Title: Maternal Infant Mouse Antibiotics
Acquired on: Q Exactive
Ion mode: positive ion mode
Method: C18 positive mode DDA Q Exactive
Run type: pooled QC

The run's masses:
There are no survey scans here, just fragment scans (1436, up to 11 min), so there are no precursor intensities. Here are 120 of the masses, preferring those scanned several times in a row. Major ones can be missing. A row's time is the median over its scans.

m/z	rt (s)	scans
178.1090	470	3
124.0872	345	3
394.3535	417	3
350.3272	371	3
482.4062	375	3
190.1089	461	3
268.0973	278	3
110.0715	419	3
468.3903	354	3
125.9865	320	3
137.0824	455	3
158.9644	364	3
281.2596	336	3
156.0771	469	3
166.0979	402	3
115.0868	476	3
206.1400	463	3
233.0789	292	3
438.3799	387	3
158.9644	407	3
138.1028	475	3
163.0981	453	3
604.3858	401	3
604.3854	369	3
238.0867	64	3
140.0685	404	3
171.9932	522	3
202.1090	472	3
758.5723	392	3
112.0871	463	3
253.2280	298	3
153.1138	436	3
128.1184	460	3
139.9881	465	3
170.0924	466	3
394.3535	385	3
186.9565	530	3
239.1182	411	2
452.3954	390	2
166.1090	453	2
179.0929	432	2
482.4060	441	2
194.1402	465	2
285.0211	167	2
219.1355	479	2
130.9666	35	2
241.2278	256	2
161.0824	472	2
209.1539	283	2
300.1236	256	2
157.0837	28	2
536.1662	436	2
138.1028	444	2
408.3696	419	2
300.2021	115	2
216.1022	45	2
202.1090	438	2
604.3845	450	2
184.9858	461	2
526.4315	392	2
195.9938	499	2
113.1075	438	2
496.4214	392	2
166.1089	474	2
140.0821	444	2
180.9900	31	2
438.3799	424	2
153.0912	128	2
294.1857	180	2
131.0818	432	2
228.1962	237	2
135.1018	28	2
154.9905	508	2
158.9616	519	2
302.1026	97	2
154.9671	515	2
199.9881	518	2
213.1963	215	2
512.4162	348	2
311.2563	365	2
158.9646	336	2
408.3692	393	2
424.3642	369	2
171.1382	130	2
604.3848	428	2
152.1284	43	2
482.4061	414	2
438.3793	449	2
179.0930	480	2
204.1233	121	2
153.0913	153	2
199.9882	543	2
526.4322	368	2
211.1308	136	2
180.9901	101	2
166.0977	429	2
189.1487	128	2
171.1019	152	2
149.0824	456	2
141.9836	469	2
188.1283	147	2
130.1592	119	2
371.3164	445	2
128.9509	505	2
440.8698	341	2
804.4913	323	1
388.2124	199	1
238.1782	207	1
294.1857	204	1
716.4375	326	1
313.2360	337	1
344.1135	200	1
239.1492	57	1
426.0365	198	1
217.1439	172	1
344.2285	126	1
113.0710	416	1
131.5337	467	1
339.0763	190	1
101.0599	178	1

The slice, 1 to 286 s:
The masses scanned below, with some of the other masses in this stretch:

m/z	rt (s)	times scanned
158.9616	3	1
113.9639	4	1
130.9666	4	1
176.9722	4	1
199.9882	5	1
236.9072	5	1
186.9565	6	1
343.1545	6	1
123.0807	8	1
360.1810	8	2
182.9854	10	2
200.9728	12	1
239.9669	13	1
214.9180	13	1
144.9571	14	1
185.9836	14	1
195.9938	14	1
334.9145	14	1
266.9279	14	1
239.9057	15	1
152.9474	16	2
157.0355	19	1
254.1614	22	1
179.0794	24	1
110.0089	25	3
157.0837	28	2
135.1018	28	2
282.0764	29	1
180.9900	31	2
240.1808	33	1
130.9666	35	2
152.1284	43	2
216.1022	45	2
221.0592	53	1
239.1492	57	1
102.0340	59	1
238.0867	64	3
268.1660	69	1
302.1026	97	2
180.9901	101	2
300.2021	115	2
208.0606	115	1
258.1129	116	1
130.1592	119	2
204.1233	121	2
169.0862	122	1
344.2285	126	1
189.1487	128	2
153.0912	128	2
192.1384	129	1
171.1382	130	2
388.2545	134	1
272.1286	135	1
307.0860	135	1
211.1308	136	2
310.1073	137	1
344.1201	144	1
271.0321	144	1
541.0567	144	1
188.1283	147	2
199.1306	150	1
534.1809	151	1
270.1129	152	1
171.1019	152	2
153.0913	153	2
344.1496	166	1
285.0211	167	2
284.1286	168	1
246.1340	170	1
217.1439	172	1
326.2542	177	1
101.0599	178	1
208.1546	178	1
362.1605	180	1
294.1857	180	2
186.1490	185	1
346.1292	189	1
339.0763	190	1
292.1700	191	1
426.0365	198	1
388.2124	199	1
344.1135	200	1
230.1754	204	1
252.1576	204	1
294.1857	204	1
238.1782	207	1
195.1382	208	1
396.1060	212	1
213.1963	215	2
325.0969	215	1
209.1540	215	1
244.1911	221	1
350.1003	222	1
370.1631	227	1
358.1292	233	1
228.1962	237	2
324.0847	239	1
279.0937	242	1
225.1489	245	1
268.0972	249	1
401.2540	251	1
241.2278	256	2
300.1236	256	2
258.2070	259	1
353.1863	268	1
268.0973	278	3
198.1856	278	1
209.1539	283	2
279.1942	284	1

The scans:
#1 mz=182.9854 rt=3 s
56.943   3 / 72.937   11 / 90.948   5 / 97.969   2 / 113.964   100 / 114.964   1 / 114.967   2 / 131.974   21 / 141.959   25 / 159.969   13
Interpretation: Likely inorganic or metal-containing ion. Confidence 0.80.

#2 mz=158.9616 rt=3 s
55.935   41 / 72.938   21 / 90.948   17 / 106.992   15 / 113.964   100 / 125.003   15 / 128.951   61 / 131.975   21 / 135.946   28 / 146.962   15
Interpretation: Likely salt cluster ion. Confidence 0.80.

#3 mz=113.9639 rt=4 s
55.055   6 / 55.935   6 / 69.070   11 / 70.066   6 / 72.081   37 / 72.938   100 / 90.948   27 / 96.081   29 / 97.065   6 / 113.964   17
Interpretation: Probably not a sample metabolite as such: iron adduct ion, FeC2H4NO+. A better scan would help confirm this. Confidence 0.95.

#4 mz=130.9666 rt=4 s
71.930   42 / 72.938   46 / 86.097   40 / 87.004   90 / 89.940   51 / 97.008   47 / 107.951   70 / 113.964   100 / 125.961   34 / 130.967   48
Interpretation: Probably not a sample metabolite as such: iron adduct ion, FeC2H5NO2+. Confidence 0.97.

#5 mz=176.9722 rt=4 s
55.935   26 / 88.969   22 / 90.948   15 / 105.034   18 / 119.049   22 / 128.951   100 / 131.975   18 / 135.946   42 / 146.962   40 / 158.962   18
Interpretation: Likely inorganic or metal-containing ion. Confidence 0.80.

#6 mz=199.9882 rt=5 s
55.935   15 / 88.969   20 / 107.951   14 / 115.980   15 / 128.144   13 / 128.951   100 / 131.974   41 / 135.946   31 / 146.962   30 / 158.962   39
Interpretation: Likely inorganic or metal-containing ion. Confidence 0.80.

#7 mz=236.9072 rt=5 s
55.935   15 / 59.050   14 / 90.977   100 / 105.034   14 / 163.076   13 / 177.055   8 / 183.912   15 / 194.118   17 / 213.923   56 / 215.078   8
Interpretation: Likely inorganic or metal-containing ion. Confidence 0.80.

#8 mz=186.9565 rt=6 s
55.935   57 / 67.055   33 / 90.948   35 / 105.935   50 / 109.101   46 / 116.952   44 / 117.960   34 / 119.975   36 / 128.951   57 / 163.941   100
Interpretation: Likely inorganic or metal-containing ion. Confidence 0.80.

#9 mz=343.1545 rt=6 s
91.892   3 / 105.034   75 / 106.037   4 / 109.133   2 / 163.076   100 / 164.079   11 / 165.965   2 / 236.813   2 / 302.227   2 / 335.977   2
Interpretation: Tentatively Di(propylene glycol) dibenzoate, CC(COCC(C)OC(=O)c1ccccc1)OC(=O)c1ccccc1 (C20H22O5, [M+H]+). Confidence 0.61. Likely class: Benzene and substituted derivatives.
Ranked candidates for C20H22O5 [M+H]+:
- Di(propylene glycol) dibenzoate, CC(COCC(C)OC(=O)c1ccccc1)OC(=O)c1ccccc1, p=0.61
- 2-(2-benzoyloxypropoxy)propyl benzoate, CC(COC(=O)c1ccccc1)OCC(C)OC(=O)c1ccccc1, p=0.11
- 3-(3-benzoyloxypropoxy)propyl benzoate, O=C(OCCCOCCCOC(=O)c1ccccc1)c1ccccc1, p=0.10
- 2-(1-benzoyloxypropan-2-yloxy)propyl benzoate, CC(COC(=O)c1ccccc1)OC(C)COC(=O)c1ccccc1, p=0.09
- not listed, p=0.09
Fragment ions:
- m/z 105.034 C7H5O+
- m/z 163.076 C10H11O2+

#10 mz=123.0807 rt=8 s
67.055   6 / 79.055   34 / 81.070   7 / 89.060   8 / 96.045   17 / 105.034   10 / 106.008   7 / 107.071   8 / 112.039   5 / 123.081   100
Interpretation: C8H11O+; most likely C8H10O as [M+H]+. No structure assigned.

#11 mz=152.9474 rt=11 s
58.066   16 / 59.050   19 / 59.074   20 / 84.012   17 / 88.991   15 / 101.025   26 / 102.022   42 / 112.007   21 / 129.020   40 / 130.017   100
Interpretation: Formula: undetermined. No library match.

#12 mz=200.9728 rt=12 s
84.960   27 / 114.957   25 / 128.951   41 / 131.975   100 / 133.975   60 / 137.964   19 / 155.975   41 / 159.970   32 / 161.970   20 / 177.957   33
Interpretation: Likely inorganic or metal-containing ion. Confidence 0.80.

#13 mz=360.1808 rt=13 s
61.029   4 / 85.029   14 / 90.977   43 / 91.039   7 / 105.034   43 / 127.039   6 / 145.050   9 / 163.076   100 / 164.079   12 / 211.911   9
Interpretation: Tentatively Di(propylene glycol) dibenzoate, CC(COCC(C)OC(=O)c1ccccc1)OC(=O)c1ccccc1 or a related isomer (C20H22O5, [M+NH4]+). Confidence 0.63. Likely class: Benzene and substituted derivatives.
Ranked candidates for C20H22O5 [M+NH4]+:
- Di(propylene glycol) dibenzoate, CC(COCC(C)OC(=O)c1ccccc1)OC(=O)c1ccccc1, p=0.31
- 2-(2-benzoyloxypropoxy)propyl benzoate, CC(COC(=O)c1ccccc1)OCC(C)OC(=O)c1ccccc1, p=0.17
- 2-(1-benzoyloxypropan-2-yloxy)propyl benzoate, CC(COC(=O)c1ccccc1)OC(C)COC(=O)c1ccccc1, p=0.09
- 3-(3-benzoyloxypropoxy)propyl benzoate, O=C(OCCCOCCCOC(=O)c1ccccc1)c1ccccc1, p=0.05
- not listed, p=0.38
Fragment ions:
- m/z 85.029 C4H5O2+
- m/z 91.039 C3H7O3+
- m/z 105.034 C7H5O+
- m/z 127.039 C6H7O3+
- m/z 145.050 C6H9O4+
- m/z 163.076 C10H11O2+

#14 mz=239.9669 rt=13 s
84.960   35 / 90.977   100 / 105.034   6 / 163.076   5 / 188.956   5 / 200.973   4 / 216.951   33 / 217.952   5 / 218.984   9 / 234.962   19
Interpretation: Likely inorganic or metal-containing ion. Confidence 0.80.

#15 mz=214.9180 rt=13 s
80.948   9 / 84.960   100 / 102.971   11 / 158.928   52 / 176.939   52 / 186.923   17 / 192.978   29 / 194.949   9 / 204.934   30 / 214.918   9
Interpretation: Likely inorganic or metal-containing ion. Confidence 0.80.

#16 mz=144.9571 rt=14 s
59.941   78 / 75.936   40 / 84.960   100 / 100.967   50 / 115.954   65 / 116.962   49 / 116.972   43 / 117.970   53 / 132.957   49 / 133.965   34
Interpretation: Likely inorganic or metal-containing ion. Confidence 0.80.

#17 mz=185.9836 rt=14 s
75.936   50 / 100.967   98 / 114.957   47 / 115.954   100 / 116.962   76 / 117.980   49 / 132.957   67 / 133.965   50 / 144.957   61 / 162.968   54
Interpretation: Likely inorganic or metal-containing ion. Confidence 0.80.

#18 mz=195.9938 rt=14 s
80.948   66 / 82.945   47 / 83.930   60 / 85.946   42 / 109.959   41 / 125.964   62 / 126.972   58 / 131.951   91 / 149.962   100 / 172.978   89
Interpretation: Likely inorganic or metal-containing ion. Confidence 0.80.

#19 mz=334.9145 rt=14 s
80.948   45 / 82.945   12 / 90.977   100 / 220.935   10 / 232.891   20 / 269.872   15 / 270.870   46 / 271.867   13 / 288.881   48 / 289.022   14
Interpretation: Likely inorganic or metal-containing ion. Confidence 0.80.

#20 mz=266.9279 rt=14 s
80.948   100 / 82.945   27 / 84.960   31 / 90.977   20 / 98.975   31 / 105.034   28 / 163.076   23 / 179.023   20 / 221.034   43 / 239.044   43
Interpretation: Likely inorganic or metal-containing ion. Confidence 0.65.

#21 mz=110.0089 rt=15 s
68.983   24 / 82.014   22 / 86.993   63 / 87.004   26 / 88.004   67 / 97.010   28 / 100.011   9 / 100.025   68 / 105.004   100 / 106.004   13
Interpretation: Probably not a sample metabolite as such: magnesium adduct ion, MgC3H4NO2+. Confidence 0.96.

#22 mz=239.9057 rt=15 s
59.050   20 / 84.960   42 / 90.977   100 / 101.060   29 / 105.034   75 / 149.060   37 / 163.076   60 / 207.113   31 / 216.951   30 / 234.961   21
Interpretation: Likely inorganic or metal-containing ion. A better scan would help confirm this. Confidence 0.78.

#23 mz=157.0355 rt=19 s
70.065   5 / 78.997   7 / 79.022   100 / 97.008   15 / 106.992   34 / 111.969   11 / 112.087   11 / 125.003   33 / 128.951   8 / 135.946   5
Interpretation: Best ion formula, uncertain: C4H13O2S2+. Some main peaks are unassigned, so the spectrum may be mixed.

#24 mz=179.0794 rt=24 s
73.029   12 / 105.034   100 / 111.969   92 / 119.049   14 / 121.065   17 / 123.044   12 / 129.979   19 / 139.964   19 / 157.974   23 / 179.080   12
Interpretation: Ion formula C7H12N2NaO2+; adduct and structure open. This ion alone may not settle the call. Some main peaks are unassigned, so the spectrum may be mixed.

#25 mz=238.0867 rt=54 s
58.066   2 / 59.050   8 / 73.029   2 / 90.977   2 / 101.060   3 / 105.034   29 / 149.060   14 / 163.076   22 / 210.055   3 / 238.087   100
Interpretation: Ion formula C15H12NO2+; adduct and structure open. Confidence 0.99.
Fragment ions:
- m/z 73.029 C3H5O2+
- m/z 105.034 C7H5O+
- m/z 149.060 C9H9O2+
- m/z 210.055 C13H8NO2+
- m/z 238.087 precursor

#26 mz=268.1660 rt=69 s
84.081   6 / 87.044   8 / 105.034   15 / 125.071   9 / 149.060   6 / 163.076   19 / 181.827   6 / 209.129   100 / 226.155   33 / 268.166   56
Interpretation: C13H22N3O3+; most likely C13H21N3O3 as [M+H]+. No structure assigned. Confidence 0.90. Likely class: Carboxylic acids and derivatives.
Ranked candidates for C13H21N3O3 [M+H]+:
- CC(=O)NCCCCC1NC(=O)C2CCCN2C1=O (in silico), p=0.21
- not listed, p=0.79
Fragment ions:
- m/z 84.081 C5H10N+
- m/z 87.044 C4H7O2+
- m/z 105.034 C7H5O+
- m/z 125.071 C6H9N2O+
- m/z 149.060 C9H9O2+
- m/z 163.076 C10H11O2+
- m/z 209.129 C11H17N2O2+
- m/z 226.155 C11H20N3O2+
- m/z 268.166 precursor

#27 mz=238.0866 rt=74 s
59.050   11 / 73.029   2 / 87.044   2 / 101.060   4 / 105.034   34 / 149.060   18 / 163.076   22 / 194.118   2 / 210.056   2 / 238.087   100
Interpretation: Ion formula C15H12NO2+; adduct and structure open. Confidence 0.99.
Fragment ions:
- m/z 73.029 C3H5O2+
- m/z 105.034 C7H5O+
- m/z 149.060 C9H9O2+
- m/z 210.056 C13H8NO2+
- m/z 238.087 precursor

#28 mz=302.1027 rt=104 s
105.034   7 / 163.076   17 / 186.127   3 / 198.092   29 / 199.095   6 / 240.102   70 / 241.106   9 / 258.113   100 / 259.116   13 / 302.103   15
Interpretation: Formula only (level 4): C16H15NO5, [M+H]+.
Fragment ions:
- m/z 105.034 C7H5O+
- m/z 163.076 C10H11O2+
- m/z 198.092 C13H12NO+
- m/z 240.102 C15H14NO2+
- m/z 258.113 C15H16NO3+
- m/z 302.103 precursor

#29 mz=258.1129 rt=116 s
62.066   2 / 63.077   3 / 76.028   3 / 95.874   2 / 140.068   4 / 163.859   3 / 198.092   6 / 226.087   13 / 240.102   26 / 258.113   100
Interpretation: C15H16NO3+; most likely C15H15NO3 as [M+H]+. No structure assigned. Confidence 0.90.
Fragment ions:
- m/z 198.092 C13H12NO+
- m/z 226.087 C14H12NO2+
- m/z 240.102 C15H14NO2+
- m/z 258.113 precursor

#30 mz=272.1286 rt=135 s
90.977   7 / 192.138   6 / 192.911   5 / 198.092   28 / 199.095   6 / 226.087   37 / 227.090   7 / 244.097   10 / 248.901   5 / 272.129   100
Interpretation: C16H18NO3+; most likely C16H17NO3 as [M+H]+. No structure assigned. Confidence 0.75.
Fragment ions:
- m/z 198.092 C13H12NO+
- m/z 226.087 C14H12NO2+
- m/z 244.097 C14H14NO3+
- m/z 272.129 precursor

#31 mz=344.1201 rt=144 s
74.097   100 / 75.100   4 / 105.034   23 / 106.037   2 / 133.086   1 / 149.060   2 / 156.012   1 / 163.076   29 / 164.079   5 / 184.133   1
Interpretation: Small ions: 74.097 C4H12N+. Formula candidates: C12H26NO6S2+, score 0.34; C11H22NO11+, score 0.09. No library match.

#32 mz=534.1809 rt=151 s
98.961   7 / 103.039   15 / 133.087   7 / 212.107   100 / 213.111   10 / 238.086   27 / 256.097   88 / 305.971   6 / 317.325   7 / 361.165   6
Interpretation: Small ions: 133.087 C6H13O3+, 103.039 C4H7O3+. Formula candidates: C26H32NO9S+, score 0.12. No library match.

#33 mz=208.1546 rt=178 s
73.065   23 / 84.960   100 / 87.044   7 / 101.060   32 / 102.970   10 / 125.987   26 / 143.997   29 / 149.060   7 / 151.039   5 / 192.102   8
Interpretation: C9H22NO4+; most likely C9H18O4 as [M+NH4]+. No structure assigned. Some main peaks are unassigned, so the spectrum may be mixed.

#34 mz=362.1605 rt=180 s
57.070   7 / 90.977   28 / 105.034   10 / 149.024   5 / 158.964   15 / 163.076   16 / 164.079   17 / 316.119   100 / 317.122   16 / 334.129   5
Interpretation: C19H24NO6+; most likely C19H23NO6 as [M+H]+. No structure assigned. Confidence 0.90.
Fragment ions:
- m/z 57.070 C4H9+
- m/z 105.034 C7H5O+
- m/z 149.024 C8H5O3+
- m/z 163.076 C10H11O2+
- m/z 316.119 C17H18NO5+
- m/z 334.129 C17H20NO6+

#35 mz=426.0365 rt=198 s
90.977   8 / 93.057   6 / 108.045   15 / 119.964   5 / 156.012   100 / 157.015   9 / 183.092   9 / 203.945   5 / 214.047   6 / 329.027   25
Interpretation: C15H16N5O4S3+; most likely C15H15N5O4S3 as [M+H]+. No structure assigned. Confidence 0.93. Likely class: Benzene and substituted derivatives. A better scan would help confirm this.
Ranked candidates for C15H15N5O4S3 [M+H]+:
- Cc1nnc(NS(=O)(=O)c2ccc(NS(=O)(=O)c3ccc(N)cc3)cc2)s1 (in silico), p=0.20
- not listed, p=0.80
Fragment ions:
- m/z 108.045 C6H6NO+
- m/z 156.012 C6H6NO2S+
- m/z 214.047 C8H12N3S2+

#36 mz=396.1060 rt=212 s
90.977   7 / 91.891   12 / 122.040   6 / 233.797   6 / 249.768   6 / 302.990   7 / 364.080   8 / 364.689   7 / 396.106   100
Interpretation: Best ion formula, uncertain: C19H19NNaO7+. This ion alone may not settle the call.

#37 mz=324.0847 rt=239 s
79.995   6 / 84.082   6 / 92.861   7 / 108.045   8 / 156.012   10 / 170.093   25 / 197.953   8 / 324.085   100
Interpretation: Best ion formula, uncertain: C16H15NNaO5+. This ion alone may not settle the call.

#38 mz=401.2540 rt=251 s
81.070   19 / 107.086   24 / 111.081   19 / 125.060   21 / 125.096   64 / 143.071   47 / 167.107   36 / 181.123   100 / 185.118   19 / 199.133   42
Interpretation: C21H37O7+; most likely C21H36O7 as [M+H]+. No structure assigned. Confidence 0.99. Likely class: Carboxylic acids and derivatives.
Ranked candidates for C21H36O7 [M+H]+:
- Bonactin, CCC(O)CC1CCC(C(C)C(=O)OC(C)CC2CCC(C(C)C(=O)O)O2)O1, p=0.47
- Feigrisolide C, CCC(O)CC1CCC(O)C(C)C(=O)OC(C)CC2CCC(O2)C(C)C(=O)O1, p=0.16
- homononactyl nonactate, CCC(CC1CCC(C(C)C(=O)O)O1)OC(=O)C(C)C1CCC(CC(C)O)O1, p=0.11
- not listed, p=0.26
Fragment ions:
- m/z 81.070 C6H9+
- m/z 107.086 C8H11+
- m/z 111.081 C7H11O+
- m/z 125.060 C7H9O2+
- m/z 125.096 C8H13O+
- m/z 143.071 C7H11O3+
- m/z 167.107 C10H15O2+
- m/z 181.123 C11H17O2+
- m/z 185.118 C10H17O3+
- m/z 199.133 C11H19O3+

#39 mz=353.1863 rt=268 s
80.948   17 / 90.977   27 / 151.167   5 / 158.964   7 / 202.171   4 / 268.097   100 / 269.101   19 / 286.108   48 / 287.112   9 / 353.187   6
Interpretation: C21H25N2O3+; most likely C21H24N2O3 as [M+H]+. No structure assigned.

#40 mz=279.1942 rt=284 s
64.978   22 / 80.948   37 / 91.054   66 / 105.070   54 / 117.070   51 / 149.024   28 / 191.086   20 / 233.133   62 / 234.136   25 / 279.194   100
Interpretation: Best ion formula, uncertain: C20H24N+. What was isolated is the M+1 isotope of that ion. Confidence 0.81.

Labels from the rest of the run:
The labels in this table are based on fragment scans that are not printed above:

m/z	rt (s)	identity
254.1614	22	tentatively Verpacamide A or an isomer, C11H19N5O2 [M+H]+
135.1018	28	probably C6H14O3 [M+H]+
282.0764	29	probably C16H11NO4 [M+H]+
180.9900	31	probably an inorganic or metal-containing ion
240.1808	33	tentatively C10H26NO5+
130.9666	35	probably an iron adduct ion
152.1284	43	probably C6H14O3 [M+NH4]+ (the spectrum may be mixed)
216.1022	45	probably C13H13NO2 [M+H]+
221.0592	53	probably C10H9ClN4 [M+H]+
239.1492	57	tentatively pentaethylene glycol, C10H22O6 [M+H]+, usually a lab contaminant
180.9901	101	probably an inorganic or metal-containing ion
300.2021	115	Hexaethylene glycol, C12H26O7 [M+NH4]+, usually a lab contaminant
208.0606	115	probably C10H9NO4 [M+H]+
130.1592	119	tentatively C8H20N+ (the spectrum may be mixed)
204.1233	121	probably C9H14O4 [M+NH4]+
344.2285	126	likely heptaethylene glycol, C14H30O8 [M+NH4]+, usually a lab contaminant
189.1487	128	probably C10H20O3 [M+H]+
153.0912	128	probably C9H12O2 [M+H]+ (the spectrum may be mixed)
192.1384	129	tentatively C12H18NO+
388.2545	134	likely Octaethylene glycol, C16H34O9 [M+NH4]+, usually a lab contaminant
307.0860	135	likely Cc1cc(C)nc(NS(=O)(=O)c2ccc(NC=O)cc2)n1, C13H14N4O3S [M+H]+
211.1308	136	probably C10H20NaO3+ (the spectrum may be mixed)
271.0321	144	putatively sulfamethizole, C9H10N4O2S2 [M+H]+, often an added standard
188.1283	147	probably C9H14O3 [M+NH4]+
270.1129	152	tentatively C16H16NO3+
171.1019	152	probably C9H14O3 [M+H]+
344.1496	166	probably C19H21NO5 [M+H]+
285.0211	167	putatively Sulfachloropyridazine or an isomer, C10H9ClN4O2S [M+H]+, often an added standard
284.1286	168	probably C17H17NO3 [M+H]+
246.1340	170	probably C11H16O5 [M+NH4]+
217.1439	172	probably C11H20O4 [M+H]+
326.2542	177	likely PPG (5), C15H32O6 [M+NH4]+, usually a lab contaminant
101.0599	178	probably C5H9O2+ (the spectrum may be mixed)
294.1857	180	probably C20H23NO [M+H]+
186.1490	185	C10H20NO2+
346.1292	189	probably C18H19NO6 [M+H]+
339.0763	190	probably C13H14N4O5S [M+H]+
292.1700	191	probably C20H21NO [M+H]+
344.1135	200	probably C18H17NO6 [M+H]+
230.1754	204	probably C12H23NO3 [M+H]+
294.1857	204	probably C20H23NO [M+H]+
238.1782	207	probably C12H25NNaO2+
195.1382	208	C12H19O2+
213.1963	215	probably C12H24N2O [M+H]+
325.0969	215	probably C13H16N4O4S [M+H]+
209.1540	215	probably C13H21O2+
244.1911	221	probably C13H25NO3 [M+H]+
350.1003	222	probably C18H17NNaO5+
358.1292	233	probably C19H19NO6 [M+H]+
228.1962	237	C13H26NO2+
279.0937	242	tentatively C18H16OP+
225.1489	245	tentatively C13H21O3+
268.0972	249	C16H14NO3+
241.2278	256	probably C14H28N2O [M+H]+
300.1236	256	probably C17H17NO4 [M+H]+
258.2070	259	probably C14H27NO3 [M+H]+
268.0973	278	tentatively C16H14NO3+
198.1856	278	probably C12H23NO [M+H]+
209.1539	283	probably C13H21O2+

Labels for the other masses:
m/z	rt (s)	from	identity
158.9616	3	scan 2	probably a salt cluster ion
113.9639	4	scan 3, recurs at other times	probably an iron adduct ion (perhaps background, or a peak's tail)
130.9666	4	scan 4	probably an iron adduct ion
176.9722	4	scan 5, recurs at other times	probably an inorganic or metal-containing ion (perhaps background, or a peak's tail)
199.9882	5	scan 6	probably an inorganic or metal-containing ion
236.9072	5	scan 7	probably an inorganic or metal-containing ion
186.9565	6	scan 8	probably an inorganic or metal-containing ion
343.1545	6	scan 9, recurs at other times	tentatively Di(propylene glycol) dibenzoate, C20H22O5 [M+H]+, usually a lab contaminant (perhaps background, or a peak's tail)
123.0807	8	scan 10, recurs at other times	probably C8H10O [M+H]+ (perhaps background, or a peak's tail)
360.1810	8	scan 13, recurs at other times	tentatively Di(propylene glycol) dibenzoate or an isomer, C20H22O5 [M+NH4]+, usually a lab contaminant (perhaps background, or a peak's tail)
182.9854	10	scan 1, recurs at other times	probably an inorganic or metal-containing ion (perhaps background, or a peak's tail)
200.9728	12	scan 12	probably an inorganic or metal-containing ion
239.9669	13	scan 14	probably an inorganic or metal-containing ion
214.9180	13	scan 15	probably an inorganic or metal-containing ion
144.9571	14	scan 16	probably an inorganic or metal-containing ion
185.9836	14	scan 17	probably an inorganic or metal-containing ion
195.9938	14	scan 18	probably an inorganic or metal-containing ion
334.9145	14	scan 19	probably an inorganic or metal-containing ion
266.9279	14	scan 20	probably an inorganic or metal-containing ion
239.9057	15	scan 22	probably an inorganic or metal-containing ion
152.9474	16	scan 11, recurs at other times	unlabelled (perhaps background, or a peak's tail)
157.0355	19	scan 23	tentatively C4H13O2S2+ (the spectrum may be mixed)
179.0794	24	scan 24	probably C7H12N2NaO2+ (the spectrum may be mixed)
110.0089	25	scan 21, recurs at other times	probably a magnesium adduct ion (perhaps background, or a peak's tail)
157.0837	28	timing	probably [M+Na]+ of the molecule that gives 135.1018 (C6H14O3)
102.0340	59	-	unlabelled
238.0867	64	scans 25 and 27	C15H12NO2+
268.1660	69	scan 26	probably C13H21N3O3 [M+H]+
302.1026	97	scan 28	probably C16H15NO5 [M+H]+
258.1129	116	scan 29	probably C15H15NO3 [M+H]+
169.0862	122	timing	probably [M+H-H2O]+ of the molecule that gives 204.1233 (C9H14O4)
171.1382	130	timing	probably [M+H-H2O]+ of the molecule that gives 189.1487 (C10H20O3)
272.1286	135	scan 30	probably C16H17NO3 [M+H]+
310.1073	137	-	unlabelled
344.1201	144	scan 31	unlabelled
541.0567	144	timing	probably [2M+H]+ of the molecule that gives 271.0321 (putatively sulfamethizole), often an added standard
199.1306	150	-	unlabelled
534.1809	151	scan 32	unlabelled
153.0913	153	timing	probably [M+H-H2O]+ of the molecule that gives 171.1019 (C9H14O3)
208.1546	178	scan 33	probably C9H18O4 [M+NH4]+ (the spectrum may be mixed)
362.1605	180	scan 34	probably C19H23NO6 [M+H]+
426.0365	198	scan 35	probably C15H15N5O4S3 [M+H]+
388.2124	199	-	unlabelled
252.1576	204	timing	probably [M+Na]+ of the molecule that gives 230.1754 (C12H23NO3)
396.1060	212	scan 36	tentatively C19H19NNaO7+
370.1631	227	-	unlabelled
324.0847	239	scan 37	tentatively C16H15NNaO5+
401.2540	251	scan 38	probably C21H36O7 [M+H]+
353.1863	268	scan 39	probably C21H24N2O3 [M+H]+
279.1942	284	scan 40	perhaps an isotope peak of C20H24N+

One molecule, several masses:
- At 28 s, 2 masses probably come from one molecule, C6H14O3: 135.1018 [M+H]+ and 157.0837 [M+Na]+.
- At 121 s, 2 masses probably come from one molecule, C9H14O4: 204.1233 [M+NH4]+ and 169.0862 [M+H-H2O]+.
- At 128 s, 2 masses probably come from one molecule, C10H20O3: 189.1487 [M+H]+ and 171.1382 [M+H-H2O]+.
- At 144 s, 2 masses probably come from one molecule, putatively sulfamethizole (C9H10N4O2S2), often an added standard: 271.0321 [M+H]+ and 541.0567 [2M+H]+.
- At 152 s, 2 masses probably come from one molecule, C9H14O3: 171.1019 [M+H]+ and 153.0913 [M+H-H2O]+.
- At 204 s, 2 masses probably come from one molecule, C12H23NO3: 230.1754 [M+H]+ and 252.1576 [M+Na]+.